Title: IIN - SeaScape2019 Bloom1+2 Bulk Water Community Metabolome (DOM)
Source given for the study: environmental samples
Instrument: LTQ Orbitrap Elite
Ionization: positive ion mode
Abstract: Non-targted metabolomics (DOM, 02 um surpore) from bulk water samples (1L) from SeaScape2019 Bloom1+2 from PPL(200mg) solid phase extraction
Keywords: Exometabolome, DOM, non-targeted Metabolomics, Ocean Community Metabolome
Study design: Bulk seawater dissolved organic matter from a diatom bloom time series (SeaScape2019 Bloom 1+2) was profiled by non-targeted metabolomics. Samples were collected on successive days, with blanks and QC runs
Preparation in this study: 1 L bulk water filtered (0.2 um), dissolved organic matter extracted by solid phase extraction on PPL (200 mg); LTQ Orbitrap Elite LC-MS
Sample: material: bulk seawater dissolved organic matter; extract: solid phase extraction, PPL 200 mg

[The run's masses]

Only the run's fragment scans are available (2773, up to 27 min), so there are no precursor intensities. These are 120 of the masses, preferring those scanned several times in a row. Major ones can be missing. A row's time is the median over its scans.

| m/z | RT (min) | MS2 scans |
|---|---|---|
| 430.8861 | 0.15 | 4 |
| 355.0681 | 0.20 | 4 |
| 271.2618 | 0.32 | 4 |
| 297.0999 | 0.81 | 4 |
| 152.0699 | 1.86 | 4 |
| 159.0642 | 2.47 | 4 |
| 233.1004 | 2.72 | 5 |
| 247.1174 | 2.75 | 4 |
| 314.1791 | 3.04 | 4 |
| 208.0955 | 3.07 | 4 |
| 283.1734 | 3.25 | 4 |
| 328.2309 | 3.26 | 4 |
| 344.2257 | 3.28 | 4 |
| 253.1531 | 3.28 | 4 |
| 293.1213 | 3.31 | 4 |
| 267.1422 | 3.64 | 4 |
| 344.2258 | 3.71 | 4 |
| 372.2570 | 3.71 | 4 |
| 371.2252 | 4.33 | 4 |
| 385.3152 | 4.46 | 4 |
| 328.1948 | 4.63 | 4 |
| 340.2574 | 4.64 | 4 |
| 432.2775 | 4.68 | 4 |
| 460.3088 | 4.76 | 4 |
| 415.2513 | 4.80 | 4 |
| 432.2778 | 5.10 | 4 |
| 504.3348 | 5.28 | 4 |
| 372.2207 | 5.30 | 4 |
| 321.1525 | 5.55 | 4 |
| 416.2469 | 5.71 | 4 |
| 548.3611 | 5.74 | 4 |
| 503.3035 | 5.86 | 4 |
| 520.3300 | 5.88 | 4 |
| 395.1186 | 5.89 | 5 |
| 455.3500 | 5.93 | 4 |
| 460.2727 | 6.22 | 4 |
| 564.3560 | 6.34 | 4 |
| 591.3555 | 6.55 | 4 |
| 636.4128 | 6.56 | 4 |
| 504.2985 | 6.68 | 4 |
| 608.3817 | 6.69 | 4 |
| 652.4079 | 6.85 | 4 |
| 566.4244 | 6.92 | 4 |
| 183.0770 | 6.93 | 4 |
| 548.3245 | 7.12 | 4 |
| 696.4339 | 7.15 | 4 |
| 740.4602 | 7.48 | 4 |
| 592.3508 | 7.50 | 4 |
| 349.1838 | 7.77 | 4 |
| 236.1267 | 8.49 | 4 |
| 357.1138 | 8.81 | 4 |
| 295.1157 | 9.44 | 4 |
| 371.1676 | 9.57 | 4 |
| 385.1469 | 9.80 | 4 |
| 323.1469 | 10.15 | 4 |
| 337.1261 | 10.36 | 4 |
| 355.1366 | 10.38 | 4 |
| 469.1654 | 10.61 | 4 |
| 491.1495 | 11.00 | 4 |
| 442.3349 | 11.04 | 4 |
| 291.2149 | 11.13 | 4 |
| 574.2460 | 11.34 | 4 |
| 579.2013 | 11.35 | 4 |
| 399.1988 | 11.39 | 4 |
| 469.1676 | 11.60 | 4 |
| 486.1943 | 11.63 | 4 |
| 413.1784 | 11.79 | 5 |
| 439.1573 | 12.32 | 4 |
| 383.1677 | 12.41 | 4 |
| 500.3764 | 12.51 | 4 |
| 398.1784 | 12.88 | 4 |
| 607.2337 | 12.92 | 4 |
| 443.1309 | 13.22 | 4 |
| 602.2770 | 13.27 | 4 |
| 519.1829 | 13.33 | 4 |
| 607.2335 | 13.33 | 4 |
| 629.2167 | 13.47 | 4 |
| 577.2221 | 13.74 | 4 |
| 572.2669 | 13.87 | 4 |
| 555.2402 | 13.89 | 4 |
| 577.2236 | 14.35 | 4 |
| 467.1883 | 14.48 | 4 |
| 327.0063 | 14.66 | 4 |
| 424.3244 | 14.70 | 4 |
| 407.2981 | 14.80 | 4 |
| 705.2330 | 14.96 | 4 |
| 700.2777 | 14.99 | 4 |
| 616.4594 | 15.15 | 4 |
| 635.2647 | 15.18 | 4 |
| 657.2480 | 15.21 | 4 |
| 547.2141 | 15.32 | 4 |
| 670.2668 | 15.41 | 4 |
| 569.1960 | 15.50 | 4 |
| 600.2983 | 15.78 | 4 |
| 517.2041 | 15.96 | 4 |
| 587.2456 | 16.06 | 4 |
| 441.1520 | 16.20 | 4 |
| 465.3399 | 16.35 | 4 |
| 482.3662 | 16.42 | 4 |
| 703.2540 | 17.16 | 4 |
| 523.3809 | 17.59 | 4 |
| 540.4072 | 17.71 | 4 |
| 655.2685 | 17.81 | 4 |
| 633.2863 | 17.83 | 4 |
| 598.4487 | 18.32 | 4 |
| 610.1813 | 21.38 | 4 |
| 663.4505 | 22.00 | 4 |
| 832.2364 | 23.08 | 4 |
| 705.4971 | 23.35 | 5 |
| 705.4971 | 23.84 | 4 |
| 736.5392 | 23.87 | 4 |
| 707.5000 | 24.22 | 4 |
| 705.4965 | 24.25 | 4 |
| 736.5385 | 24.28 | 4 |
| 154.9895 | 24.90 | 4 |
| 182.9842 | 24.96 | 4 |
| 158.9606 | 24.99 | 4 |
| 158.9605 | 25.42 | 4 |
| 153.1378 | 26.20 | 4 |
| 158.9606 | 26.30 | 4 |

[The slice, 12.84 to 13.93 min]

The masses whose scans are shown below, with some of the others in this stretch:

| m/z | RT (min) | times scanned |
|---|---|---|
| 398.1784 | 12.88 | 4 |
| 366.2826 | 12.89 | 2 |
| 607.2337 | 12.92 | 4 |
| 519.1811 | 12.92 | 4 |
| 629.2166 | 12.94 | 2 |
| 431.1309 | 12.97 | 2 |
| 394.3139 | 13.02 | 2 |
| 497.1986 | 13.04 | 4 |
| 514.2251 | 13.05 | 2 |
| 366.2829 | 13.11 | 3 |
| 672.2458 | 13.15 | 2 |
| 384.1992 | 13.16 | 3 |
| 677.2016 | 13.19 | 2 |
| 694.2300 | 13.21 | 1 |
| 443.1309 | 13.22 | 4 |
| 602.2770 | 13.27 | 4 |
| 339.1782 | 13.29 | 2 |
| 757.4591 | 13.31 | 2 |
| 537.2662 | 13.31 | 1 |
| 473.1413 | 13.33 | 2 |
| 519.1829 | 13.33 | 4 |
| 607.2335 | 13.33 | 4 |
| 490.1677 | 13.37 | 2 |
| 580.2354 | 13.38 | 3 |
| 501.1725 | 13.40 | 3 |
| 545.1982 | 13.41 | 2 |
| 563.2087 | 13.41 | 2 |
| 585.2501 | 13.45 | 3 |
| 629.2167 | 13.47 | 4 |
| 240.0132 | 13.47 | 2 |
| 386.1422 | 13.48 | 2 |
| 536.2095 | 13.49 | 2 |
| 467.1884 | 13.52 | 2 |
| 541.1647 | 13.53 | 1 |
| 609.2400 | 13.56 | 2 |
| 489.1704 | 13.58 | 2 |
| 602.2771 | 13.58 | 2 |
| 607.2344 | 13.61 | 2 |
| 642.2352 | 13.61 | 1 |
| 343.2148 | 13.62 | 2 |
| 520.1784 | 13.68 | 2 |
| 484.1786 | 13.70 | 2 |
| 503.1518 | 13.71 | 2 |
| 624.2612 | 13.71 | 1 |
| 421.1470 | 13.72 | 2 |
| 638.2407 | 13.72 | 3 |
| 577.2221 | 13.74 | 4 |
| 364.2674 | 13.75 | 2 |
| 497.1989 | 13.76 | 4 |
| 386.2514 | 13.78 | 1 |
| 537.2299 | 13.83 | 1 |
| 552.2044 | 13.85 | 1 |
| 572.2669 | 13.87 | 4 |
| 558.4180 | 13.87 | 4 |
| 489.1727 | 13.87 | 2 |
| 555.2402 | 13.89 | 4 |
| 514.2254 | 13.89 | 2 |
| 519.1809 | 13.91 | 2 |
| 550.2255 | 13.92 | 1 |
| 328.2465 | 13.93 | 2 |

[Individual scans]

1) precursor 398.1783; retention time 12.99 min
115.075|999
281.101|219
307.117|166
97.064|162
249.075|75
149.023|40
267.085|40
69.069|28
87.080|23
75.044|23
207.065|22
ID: Likely formula C19H24O8 ([M+NH4]+, ion C19H28NO8+).
Peak formulas, by exact mass:
  97.064: C6H9O+
  115.075: C6H11O2+
  149.023: C8H5O3+
  249.075: C13H13O5+ (loss of C6H15NO3)
  281.101: C14H17O6+ (loss of C5H11NO2)
  307.117: C16H19O6+ (loss of C3H9NO2)

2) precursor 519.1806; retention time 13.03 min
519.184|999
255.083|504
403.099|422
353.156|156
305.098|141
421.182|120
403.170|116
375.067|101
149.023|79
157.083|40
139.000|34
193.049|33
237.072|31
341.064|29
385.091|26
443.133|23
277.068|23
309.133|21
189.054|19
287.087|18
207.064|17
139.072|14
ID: Likely formula C24H32O11 ([M+Na]+, ion C24H32NaO11+).
Peak formulas, by exact mass:
  139.000: C4H4NaO4+
  149.023: C8H5O3+
  157.083: C6H14NaO3+
  193.049: C10H9O4+
  237.072: C10H14NaO5+
  255.083: C10H16NaO6+
  277.068: C12H14NaO6+
  305.098: C14H18NaO6+
  309.133: C16H21O6+
  353.156: C16H26NaO7+ (loss of C8H6O4)
  375.067: C16H16NaO9+ (loss of C8H16O2)
  403.099: C18H20NaO9+ (loss of C6H12O2)
  403.170: C20H28NaO7+ (loss of C4H4O4)
  421.182: C20H30NaO8+ (loss of C4H2O3)
  519.184: C24H32NaO11+ precursor

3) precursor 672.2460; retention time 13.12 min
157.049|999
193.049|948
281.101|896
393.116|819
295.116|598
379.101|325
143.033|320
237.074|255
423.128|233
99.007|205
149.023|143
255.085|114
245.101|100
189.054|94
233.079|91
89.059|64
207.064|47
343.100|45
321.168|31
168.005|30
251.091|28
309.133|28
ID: Likely formula C30H38O16 ([M+NH4]+, ion C30H42NO16+).
Peak formulas, by exact mass:
  89.059: C4H9O2+
  99.007: C4H3O3+
  143.033: C6H7O4+
  149.023: C8H5O3+
  157.049: C7H9O4+
  189.054: C11H9O3+
  193.049: C10H9O4+
  207.064: C11H11O4+
  233.079: C13H13O4+
  237.074: C12H13O5+
  245.101: C11H17O6+
  255.085: C12H15O6+
  281.101: C14H17O6+
  295.116: C15H19O6+
  343.100: C15H19O9+
  379.101: C18H19O9+
  393.116: C19H21O9+
  423.128: C20H23O10+

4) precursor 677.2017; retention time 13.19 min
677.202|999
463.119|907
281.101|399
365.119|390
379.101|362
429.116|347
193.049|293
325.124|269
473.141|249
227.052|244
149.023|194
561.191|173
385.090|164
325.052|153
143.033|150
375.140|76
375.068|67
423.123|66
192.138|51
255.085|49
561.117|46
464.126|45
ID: Comes out with scan 3, and the two masses fit one molecule, C30H38O16, as [M+NH4]+ there and [M+Na]+ here. The ion is then C30H38NaO16+.
Peak formulas, by exact mass:
  143.033: C6H7O4+
  149.023: C8H5O3+
  193.049: C10H9O4+
  227.052: C8H12NaO6+
  255.085: C12H15O6+
  281.101: C14H17O6+
  325.052: C12H14NaO9+
  325.124: C14H22NaO7+
  365.119: C16H22NaO8+
  375.068: C16H16NaO9+
  375.140: C18H24NaO7+
  379.101: C18H19O9+
  385.090: C20H17O8+
  429.116: C22H21O9+
  463.119: C20H24NaO11+
  561.191: C26H34NaO12+ (loss of C4H4O4)
  677.202: C30H38NaO16+ precursor

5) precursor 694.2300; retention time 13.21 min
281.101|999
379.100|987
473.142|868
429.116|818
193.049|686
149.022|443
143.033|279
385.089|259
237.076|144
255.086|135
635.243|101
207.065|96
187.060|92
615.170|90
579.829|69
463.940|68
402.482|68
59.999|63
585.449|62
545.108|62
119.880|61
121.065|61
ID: Likely formula C32H36O16 ([M+NH4]+, ion C32H40NO16+). Likely class: Carboxylic acids and derivatives.
Peak formulas, by exact mass:
  121.065: C8H9O+
  143.033: C6H7O4+
  149.022: C8H5O3+
  187.060: C8H11O5+
  193.049: C10H9O4+
  207.065: C11H11O4+
  237.076: C12H13O5+
  255.086: C12H15O6+
  281.101: C14H17O6+
  379.100: C18H19O9+
  385.089: C20H17O8+
  429.116: C22H21O9+
  473.142: C24H25O10+
  615.170: C30H31O14+

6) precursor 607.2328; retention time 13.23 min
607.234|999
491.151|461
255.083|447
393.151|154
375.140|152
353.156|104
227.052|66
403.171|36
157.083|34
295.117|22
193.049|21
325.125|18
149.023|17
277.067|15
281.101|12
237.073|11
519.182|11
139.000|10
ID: Likely formula C28H40O13 ([M+Na]+, ion C28H40NaO13+).
Peak formulas, by exact mass:
  157.083: C6H14NaO3+
  193.049: C10H9O4+
  227.052: C8H12NaO6+
  255.083: C10H16NaO6+
  295.117: C15H19O6+
  353.156: C16H26NaO7+
  375.140: C18H24NaO7+
  393.151: C18H26NaO8+
  403.171: C20H28NaO7+
  491.151: C22H28NaO11+ (loss of C6H12O2)
  607.234: C28H40NaO13+ precursor

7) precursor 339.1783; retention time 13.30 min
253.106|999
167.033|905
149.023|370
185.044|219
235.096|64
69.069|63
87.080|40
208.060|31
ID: Composition C18H27O6+; not identified further.
Peak formulas, by exact mass:
  69.069: C5H9+
  149.023: C8H5O3+ (loss of C10H22O3)
  167.033: C8H7O4+ (loss of C10H20O2)
  185.044: C8H9O5+ (loss of C10H18O)
  235.096: C13H15O4+ (loss of C5H12O2)
  253.106: C13H17O5+ (loss of C5H10O)

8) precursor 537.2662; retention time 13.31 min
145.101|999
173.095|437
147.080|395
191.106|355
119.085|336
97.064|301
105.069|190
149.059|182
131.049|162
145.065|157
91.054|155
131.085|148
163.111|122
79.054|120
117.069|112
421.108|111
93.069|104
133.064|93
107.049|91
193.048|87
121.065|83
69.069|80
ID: Composition C28H41O10+; not identified further.
Peak formulas, by exact mass:
  69.069: C5H9+
  79.054: C6H7+
  91.054: C7H7+
  93.069: C7H9+
  97.064: C6H9O+
  105.069: C8H9+
  107.049: C7H7O+
  117.069: C9H9+
  119.085: C9H11+
  121.065: C8H9O+
  131.049: C9H7O+
  131.085: C10H11+
  133.064: C9H9O+
  145.065: C10H9O+
  145.101: C11H13+
  147.080: C10H11O+
  149.059: C9H9O2+
  163.111: C11H15O+
  173.095: C12H13O+
  191.106: C12H15O2+
  193.048: C10H9O4+

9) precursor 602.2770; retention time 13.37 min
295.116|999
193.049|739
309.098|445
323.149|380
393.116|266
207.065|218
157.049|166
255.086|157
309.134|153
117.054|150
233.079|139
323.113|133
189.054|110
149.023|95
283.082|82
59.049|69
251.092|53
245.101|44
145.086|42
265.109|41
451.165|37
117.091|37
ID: Elutes with scan 6, and together they fit one molecule, C28H40O13, as [M+Na]+ there and [M+NH4]+ here. The ion is then C28H44NO13+.
Peak formulas, by exact mass:
  59.049: C3H7O+
  117.054: C5H9O3+
  145.086: C7H13O3+
  149.023: C8H5O3+
  157.049: C7H9O4+
  189.054: C11H9O3+
  193.049: C10H9O4+
  207.065: C11H11O4+
  233.079: C13H13O4+
  245.101: C11H17O6+
  255.086: C12H15O6+
  295.116: C15H19O6+
  309.098: C18H15NO4+•
  309.134: C19H19NO3+•
  323.113: C19H17NO4+•
  323.149: C20H21NO3+•

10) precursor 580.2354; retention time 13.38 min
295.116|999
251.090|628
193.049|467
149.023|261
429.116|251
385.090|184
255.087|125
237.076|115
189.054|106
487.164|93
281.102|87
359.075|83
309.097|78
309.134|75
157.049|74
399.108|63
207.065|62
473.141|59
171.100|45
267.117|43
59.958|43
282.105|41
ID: Likely formula C28H34O12 ([M+NH4]+, ion C28H38NO12+).
Peak formulas, by exact mass:
  149.023: C8H5O3+
  157.049: C7H9O4+
  189.054: C11H9O3+
  193.049: C10H9O4+
  207.065: C11H11O4+
  237.076: C12H13O5+
  251.090: C13H15O5+
  295.116: C15H19O6+
  309.097: C15H17O7+
  359.075: C18H15O8+

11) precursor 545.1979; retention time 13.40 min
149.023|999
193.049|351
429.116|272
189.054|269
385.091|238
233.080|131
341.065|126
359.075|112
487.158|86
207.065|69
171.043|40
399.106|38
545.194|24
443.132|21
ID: Elutes with scan 10, and the two masses fit one molecule, C28H34O12, as [M+NH4]+ there and [M+H-H2O]+ here. The ion is then C28H33O11+.
Peak formulas, by exact mass:
  149.023: C8H5O3+
  189.054: C11H9O3+
  193.049: C10H9O4+
  207.065: C11H11O4+
  233.080: C13H13O4+
  341.065: C18H13O7+
  359.075: C18H15O8+ (loss of C10H18O3)
  385.091: C20H17O8+ (loss of C8H16O3)
  429.116: C22H21O9+ (loss of C6H12O2)
  487.158: C25H27O10+ (loss of C3H6O)
  545.194: C28H33O11+ precursor

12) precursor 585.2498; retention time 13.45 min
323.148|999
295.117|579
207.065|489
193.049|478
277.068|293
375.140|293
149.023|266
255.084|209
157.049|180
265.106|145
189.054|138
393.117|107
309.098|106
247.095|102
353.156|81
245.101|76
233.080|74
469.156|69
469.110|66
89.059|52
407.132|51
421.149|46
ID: By mass alone: 157.049 C7H9O4+, 89.059 C4H9O2+.

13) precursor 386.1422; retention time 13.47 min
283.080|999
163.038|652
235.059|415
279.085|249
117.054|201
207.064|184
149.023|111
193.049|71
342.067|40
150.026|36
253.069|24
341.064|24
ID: Likely formula C17H20O9 ([M+NH4]+, ion C17H24NO9+).
Peak formulas, by exact mass:
  117.054: C5H9O3+
  149.023: C8H5O3+
  163.038: C9H7O3+
  193.049: C10H9O4+ (loss of C7H15NO5)
  207.064: C11H11O4+ (loss of C6H13NO5)
  235.059: C12H11O5+ (loss of C5H13NO4)
  279.085: C14H15O6+ (loss of C3H9NO3)
  283.080: C13H15O7+ (loss of C4H9NO2)

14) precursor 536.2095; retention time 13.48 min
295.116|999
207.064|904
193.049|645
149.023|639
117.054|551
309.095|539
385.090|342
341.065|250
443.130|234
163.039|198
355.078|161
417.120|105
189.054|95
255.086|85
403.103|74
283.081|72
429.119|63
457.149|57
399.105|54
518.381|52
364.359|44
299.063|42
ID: Likely formula C26H30O11 ([M+NH4]+, ion C26H34NO11+).
Peak formulas, by exact mass:
  117.054: C5H9O3+
  149.023: C8H5O3+
  163.039: C9H7O3+
  189.054: C11H9O3+
  193.049: C10H9O4+
  207.064: C11H11O4+
  255.086: C12H15O6+
  283.081: C13H15O7+
  295.116: C15H19O6+
  309.095: C15H17O7+
  417.120: C24H19NO6+•
  457.149: C24H25O9+

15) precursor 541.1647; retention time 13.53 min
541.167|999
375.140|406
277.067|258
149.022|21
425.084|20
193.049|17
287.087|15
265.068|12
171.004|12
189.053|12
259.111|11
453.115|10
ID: Elutes with scan 14, and together they fit one molecule, C26H30O11, as [M+NH4]+ there and [M+Na]+ here. So this ion is probably C26H30NaO11+.
Peak formulas, by exact mass:
  193.049: C10H9O4+
  277.067: C12H14NaO6+
  375.140: C18H24NaO7+ (loss of C8H6O4)
  425.084: C20H18NaO9+ (loss of C6H12O2)
  541.167: C26H30NaO11+ precursor

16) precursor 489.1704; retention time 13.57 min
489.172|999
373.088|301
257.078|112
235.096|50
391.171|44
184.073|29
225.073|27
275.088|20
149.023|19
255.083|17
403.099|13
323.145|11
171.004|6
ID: Likely formula C23H30O10 ([M+Na]+, ion C23H30NaO10+).
Peak formulas, by exact mass:
  149.023: C8H5O3+
  225.073: C9H14NaO5+
  235.096: C13H15O4+
  255.083: C10H16NaO6+
  257.078: C13H14NaO4+
  275.088: C13H16NaO5+
  373.088: C17H18NaO8+ (loss of C6H12O2)
  391.171: C19H28NaO7+ (loss of C4H2O3)
  403.099: C18H20NaO9+ (loss of C5H10O)
  489.172: C23H30NaO10+ precursor

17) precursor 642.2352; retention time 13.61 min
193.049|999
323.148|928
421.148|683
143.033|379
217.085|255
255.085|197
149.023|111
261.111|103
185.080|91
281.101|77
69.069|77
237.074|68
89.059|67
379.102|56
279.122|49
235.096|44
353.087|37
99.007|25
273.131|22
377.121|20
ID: Likely formula C29H36O15 ([M+NH4]+, ion C29H40NO15+). Likely class: Carboxylic acids and derivatives.
Peak formulas, by exact mass:
  69.069: C5H9+
  89.059: C4H9O2+
  143.033: C6H7O4+
  149.023: C8H5O3+
  185.080: C9H13O4+
  193.049: C10H9O4+
  217.085: C13H13O3+
  235.096: C13H15O4+
  237.074: C12H13O5+
  255.085: C12H15O6+
  261.111: C15H17O4+
  279.122: C15H19O5+
  281.101: C14H17O6+
  323.148: C17H23O6+
  421.148: C21H25O9+

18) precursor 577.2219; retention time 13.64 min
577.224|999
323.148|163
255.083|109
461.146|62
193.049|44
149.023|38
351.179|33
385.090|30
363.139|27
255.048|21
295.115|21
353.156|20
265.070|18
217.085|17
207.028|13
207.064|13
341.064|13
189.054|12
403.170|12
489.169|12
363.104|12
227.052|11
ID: Likely formula C27H38O12 ([M+Na]+, ion C27H38NaO12+).
Peak formulas, by exact mass:
  149.023: C8H5O3+
  189.054: C11H9O3+
  193.049: C10H9O4+
  207.028: C10H7O5+
  207.064: C11H11O4+
  217.085: C13H13O3+
  227.052: C8H12NaO6+
  255.048: C9H12NaO7+
  255.083: C10H16NaO6+
  265.070: C13H13O6+
  295.115: C13H20NaO6+
  323.148: C17H23O6+
  351.179: C19H27O6+
  353.156: C16H26NaO7+
  363.104: C16H20NaO8+
  363.139: C17H24NaO7+
  403.170: C20H28NaO7+ (loss of C7H10O5)
  577.224: C27H38NaO12+ precursor

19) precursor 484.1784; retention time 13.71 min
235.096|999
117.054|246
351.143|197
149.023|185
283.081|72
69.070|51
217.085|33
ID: Best ion formula, uncertain: C22H30NO11+.
Peak formulas, by exact mass:
  69.070: C5H9+
  117.054: C5H9O3+
  149.023: C8H5O3+
  235.096: C13H15O4+
  283.081: C13H15O7+
  351.143: C18H23O7+ (loss of C4H7NO4)

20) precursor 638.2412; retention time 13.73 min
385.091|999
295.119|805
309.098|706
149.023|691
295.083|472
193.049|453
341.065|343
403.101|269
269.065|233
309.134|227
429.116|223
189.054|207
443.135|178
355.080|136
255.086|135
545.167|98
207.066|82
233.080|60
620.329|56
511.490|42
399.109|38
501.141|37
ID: Best ion formula, uncertain: C30H40NO14+.
Peak formulas, by exact mass:
  149.023: C8H5O3+
  189.054: C11H9O3+
  193.049: C10H9O4+
  233.080: C13H13O4+
  255.086: C12H15O6+
  269.065: C12H13O7+
  295.083: C17H13NO4+•
  295.119: C18H17NO3+•
  309.098: C18H15NO4+•
  309.134: C19H19NO3+•
  341.065: C18H13O7+
  355.080: C19H15O7+
  385.091: C20H17O8+
  403.101: C20H19O9+
  429.116: C22H21O9+

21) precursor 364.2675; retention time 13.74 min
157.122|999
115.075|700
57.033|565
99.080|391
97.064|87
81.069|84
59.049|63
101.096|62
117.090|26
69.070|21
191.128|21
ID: Likely formula C18H34O6 ([M+NH4]+, ion C18H38NO6+).
Peak formulas, by exact mass:
  57.033: C3H5O+
  59.049: C3H7O+
  81.069: C6H9+
  97.064: C6H9O+
  99.080: C6H11O+
  101.096: C6H13O+
  115.075: C6H11O2+
  157.122: C9H17O2+

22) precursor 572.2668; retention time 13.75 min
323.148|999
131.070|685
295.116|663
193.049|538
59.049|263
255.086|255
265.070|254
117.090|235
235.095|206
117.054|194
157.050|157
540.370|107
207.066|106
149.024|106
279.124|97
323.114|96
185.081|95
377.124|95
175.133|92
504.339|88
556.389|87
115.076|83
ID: Likely formula C27H38O12 ([M+NH4]+, ion C27H42NO12+).
Peak formulas, by exact mass:
  59.049: C3H7O+
  115.076: C6H11O2+
  117.054: C5H9O3+
  117.090: C6H13O2+
  131.070: C6H11O3+
  175.133: C9H19O3+
  193.049: C10H9O4+
  255.086: C12H15O6+
  265.070: C13H13O6+
  295.116: C15H19O6+
  323.148: C17H23O6+

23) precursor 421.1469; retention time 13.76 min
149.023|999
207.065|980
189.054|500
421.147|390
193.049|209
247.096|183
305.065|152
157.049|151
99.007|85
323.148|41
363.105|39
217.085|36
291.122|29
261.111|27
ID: Composition C21H25O9+; not identified further.
Peak formulas, by exact mass:
  99.007: C4H3O3+
  149.023: C8H5O3+
  157.049: C7H9O4+
  189.054: C11H9O3+
  193.049: C10H9O4+
  207.065: C11H11O4+
  247.096: C14H15O4+ (loss of C7H10O5)
  305.065: C15H13O7+ (loss of C6H12O2)
  323.148: C17H23O6+ (loss of C4H2O3)
  421.147: C21H25O9+ precursor

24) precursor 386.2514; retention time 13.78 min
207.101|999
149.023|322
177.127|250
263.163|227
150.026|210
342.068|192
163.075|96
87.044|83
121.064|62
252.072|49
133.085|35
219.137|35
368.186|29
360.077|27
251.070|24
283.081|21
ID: Tentatively Cc1cc(CCC(=O)OCCOCCOCCO)cc(C(C)(C)C)c1O (C20H32O6, [M+NH4]+).
Structure candidates for C20H32O6 [M+NH4]+, most likely first:
  Cc1cc(CCC(=O)OCCOCCOCCO)cc(C(C)(C)C)c1O (59%)
  something else (41%)
Peak formulas, by exact mass:
  87.044: C4H7O2+
  121.064: C8H9O+
  149.023: C8H5O3+
  163.075: C10H11O2+
  177.127: C12H17O+
  207.101: C12H15O3+

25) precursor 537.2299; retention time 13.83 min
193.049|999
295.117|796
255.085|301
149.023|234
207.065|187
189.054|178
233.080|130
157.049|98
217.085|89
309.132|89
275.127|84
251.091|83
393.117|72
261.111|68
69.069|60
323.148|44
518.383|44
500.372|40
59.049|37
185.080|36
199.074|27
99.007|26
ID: Elutes with scan 22, and together they fit one molecule, C27H38O12, as [M+NH4]+ there and [M+H-H2O]+ here. That would make the ion C27H37O11+.
Peak formulas, by exact mass:
  69.069: C5H9+
  149.023: C8H5O3+
  157.049: C7H9O4+
  189.054: C11H9O3+
  193.049: C10H9O4+
  207.065: C11H11O4+
  217.085: C13H13O3+
  233.080: C13H13O4+
  251.091: C13H15O5+
  255.085: C12H15O6+
  261.111: C15H17O4+
  275.127: C16H19O4+
  295.117: C15H19O6+
  309.132: C16H21O6+
  323.148: C17H23O6+
  393.117: C19H21O9+ (loss of C8H16O2)

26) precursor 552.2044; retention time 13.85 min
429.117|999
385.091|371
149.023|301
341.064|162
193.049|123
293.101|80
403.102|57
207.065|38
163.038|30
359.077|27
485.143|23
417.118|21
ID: Likely formula C26H30O12 ([M+NH4]+, ion C26H34NO12+). Some main peaks are unassigned, so the spectrum may be mixed.

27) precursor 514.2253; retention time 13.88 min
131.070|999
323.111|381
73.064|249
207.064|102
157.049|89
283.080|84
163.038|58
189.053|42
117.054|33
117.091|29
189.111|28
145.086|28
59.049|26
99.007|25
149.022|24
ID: Best ion formula, uncertain: C24H36NO11+.
Peak formulas, by exact mass:
  73.064: C4H9O+
  131.070: C6H11O3+
  157.049: C7H9O4+
  163.038: C9H7O3+
  189.053: C11H9O3+
  207.064: C11H11O4+
  283.080: C13H15O7+
  323.111: C16H19O7+ (loss of C8H17NO4)

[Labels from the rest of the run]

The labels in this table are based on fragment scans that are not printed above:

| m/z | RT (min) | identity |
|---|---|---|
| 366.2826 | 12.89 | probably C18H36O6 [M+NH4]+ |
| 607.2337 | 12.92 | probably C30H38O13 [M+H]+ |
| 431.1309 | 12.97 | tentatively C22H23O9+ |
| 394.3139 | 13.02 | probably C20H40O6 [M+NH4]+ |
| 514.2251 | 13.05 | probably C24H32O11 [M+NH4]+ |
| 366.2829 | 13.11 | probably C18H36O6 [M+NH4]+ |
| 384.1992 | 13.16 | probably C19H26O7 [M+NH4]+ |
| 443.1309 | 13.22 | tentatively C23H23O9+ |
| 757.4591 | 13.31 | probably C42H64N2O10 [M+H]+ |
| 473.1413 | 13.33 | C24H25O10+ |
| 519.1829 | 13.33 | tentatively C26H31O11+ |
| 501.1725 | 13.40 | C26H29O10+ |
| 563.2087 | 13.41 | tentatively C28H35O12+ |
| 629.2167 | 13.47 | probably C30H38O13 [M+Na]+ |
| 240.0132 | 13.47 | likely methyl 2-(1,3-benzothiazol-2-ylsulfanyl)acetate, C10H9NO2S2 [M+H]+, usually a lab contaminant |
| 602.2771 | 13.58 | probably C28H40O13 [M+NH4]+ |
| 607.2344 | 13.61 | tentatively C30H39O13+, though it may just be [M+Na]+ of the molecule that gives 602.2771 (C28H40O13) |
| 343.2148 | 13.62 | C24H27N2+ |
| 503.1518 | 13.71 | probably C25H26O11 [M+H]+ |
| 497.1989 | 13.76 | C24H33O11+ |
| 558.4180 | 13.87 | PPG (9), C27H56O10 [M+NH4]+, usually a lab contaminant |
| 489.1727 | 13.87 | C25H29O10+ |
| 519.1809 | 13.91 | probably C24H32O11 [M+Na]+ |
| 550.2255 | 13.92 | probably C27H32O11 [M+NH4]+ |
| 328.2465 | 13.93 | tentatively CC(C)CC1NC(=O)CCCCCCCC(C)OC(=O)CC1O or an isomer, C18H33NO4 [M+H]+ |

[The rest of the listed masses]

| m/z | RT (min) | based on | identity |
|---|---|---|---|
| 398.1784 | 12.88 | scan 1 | probably C19H24O8 [M+NH4]+ |
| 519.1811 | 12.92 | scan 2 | probably C24H32O11 [M+Na]+ |
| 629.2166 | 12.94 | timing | probably [M+Na]+ of the molecule that gives 607.2337 (C30H38O13) |
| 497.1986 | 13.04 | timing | probably [M+H]+ of the molecule that gives 514.2251 (C24H32O11) |
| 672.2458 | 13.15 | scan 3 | probably C30H38O16 [M+NH4]+ |
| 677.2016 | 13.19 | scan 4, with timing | probably [M+Na]+ of the molecule that gives 672.2458 (C30H38O16) |
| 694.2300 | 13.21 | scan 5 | probably C32H36O16 [M+NH4]+ |
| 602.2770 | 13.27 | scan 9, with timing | probably [M+NH4]+ of the molecule that gives 607.2335 (C28H40O13) |
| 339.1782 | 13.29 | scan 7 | C18H27O6+ |
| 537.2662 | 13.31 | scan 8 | C28H41O10+ |
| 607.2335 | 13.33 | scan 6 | probably C28H40O13 [M+Na]+ |
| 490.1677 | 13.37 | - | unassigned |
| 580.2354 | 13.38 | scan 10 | probably C28H34O12 [M+NH4]+ |
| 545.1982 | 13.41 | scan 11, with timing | probably [M+H-H2O]+ of the molecule that gives 580.2354 (C28H34O12) |
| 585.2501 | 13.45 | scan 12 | unassigned |
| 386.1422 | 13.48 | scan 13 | probably C17H20O9 [M+NH4]+ |
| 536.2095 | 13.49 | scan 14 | probably C26H30O11 [M+NH4]+ |
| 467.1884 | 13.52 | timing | probably [M+H]+ of the molecule that gives 489.1704 (C23H30O10) |
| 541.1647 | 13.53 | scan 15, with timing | probably [M+Na]+ of the molecule that gives 536.2095 (C26H30O11) |
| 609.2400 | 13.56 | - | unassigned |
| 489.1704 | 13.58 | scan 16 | probably C23H30O10 [M+Na]+ |
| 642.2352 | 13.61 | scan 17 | probably C29H36O15 [M+NH4]+ |
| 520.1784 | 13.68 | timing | probably [M+NH4]+ of the molecule that gives 503.1518 (C25H26O11) |
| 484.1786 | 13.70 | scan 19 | tentatively C22H30NO11+ |
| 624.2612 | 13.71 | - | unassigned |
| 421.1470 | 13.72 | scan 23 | C21H25O9+ |
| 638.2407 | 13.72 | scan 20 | tentatively C30H40NO14+ |
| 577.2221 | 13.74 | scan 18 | probably C27H38O12 [M+Na]+ |
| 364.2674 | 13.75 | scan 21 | probably C18H34O6 [M+NH4]+ |
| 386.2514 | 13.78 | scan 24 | tentatively Cc1cc(CCC(=O)OCCOCCOCCO)cc(C(C)(C)C)c1O, C20H32O6 [M+NH4]+, usually a lab contaminant |
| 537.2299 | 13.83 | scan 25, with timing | probably [M+H-H2O]+ of the molecule that gives 572.2669 (C27H38O12) |
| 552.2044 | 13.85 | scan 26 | probably C26H30O12 [M+NH4]+ (the spectrum may be mixed) |
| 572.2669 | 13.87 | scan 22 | probably C27H38O12 [M+NH4]+ |
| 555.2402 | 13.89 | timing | probably [M+H]+ of the molecule that gives 572.2669 (C27H38O12) |
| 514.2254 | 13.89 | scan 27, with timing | probably [M+NH4]+ of the molecule that gives 519.1809 (C24H32O11) |

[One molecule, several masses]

- At 12.92 min, 2 masses probably come from one molecule, C30H38O13: 607.2337 [M+H]+ and 629.2166 [M+Na]+.
- At 13.05 min, 2 masses probably come from one molecule, C24H32O11: 514.2251 [M+NH4]+ and 497.1986 [M+H]+.
- At 13.15 min, 2 masses probably come from one molecule, C30H38O16: 672.2458 [M+NH4]+ and 677.2016 [M+Na]+.
- At 13.33 min, 2 masses probably come from one molecule, C28H40O13: 607.2335 [M+Na]+ and 602.2770 [M+NH4]+.
- At 13.38 min, 2 masses probably come from one molecule, C28H34O12: 580.2354 [M+NH4]+ and 545.1982 [M+H-H2O]+.
- At 13.49 min, 2 masses probably come from one molecule, C26H30O11: 536.2095 [M+NH4]+ and 541.1647 [M+Na]+.
- At 13.58 min, 2 masses probably come from one molecule, C23H30O10: 489.1704 [M+Na]+ and 467.1884 [M+H]+.
- At 13.71 min, 2 masses probably come from one molecule, C25H26O11: 503.1518 [M+H]+ and 520.1784 [M+NH4]+.
- At 13.87 min, 3 masses probably come from one molecule, C27H38O12: 572.2669 [M+NH4]+, 555.2402 [M+H]+ and 537.2299 [M+H-H2O]+.
- At 13.91 min, 2 masses probably come from one molecule, C24H32O11: 519.1809 [M+Na]+ and 514.2254 [M+NH4]+.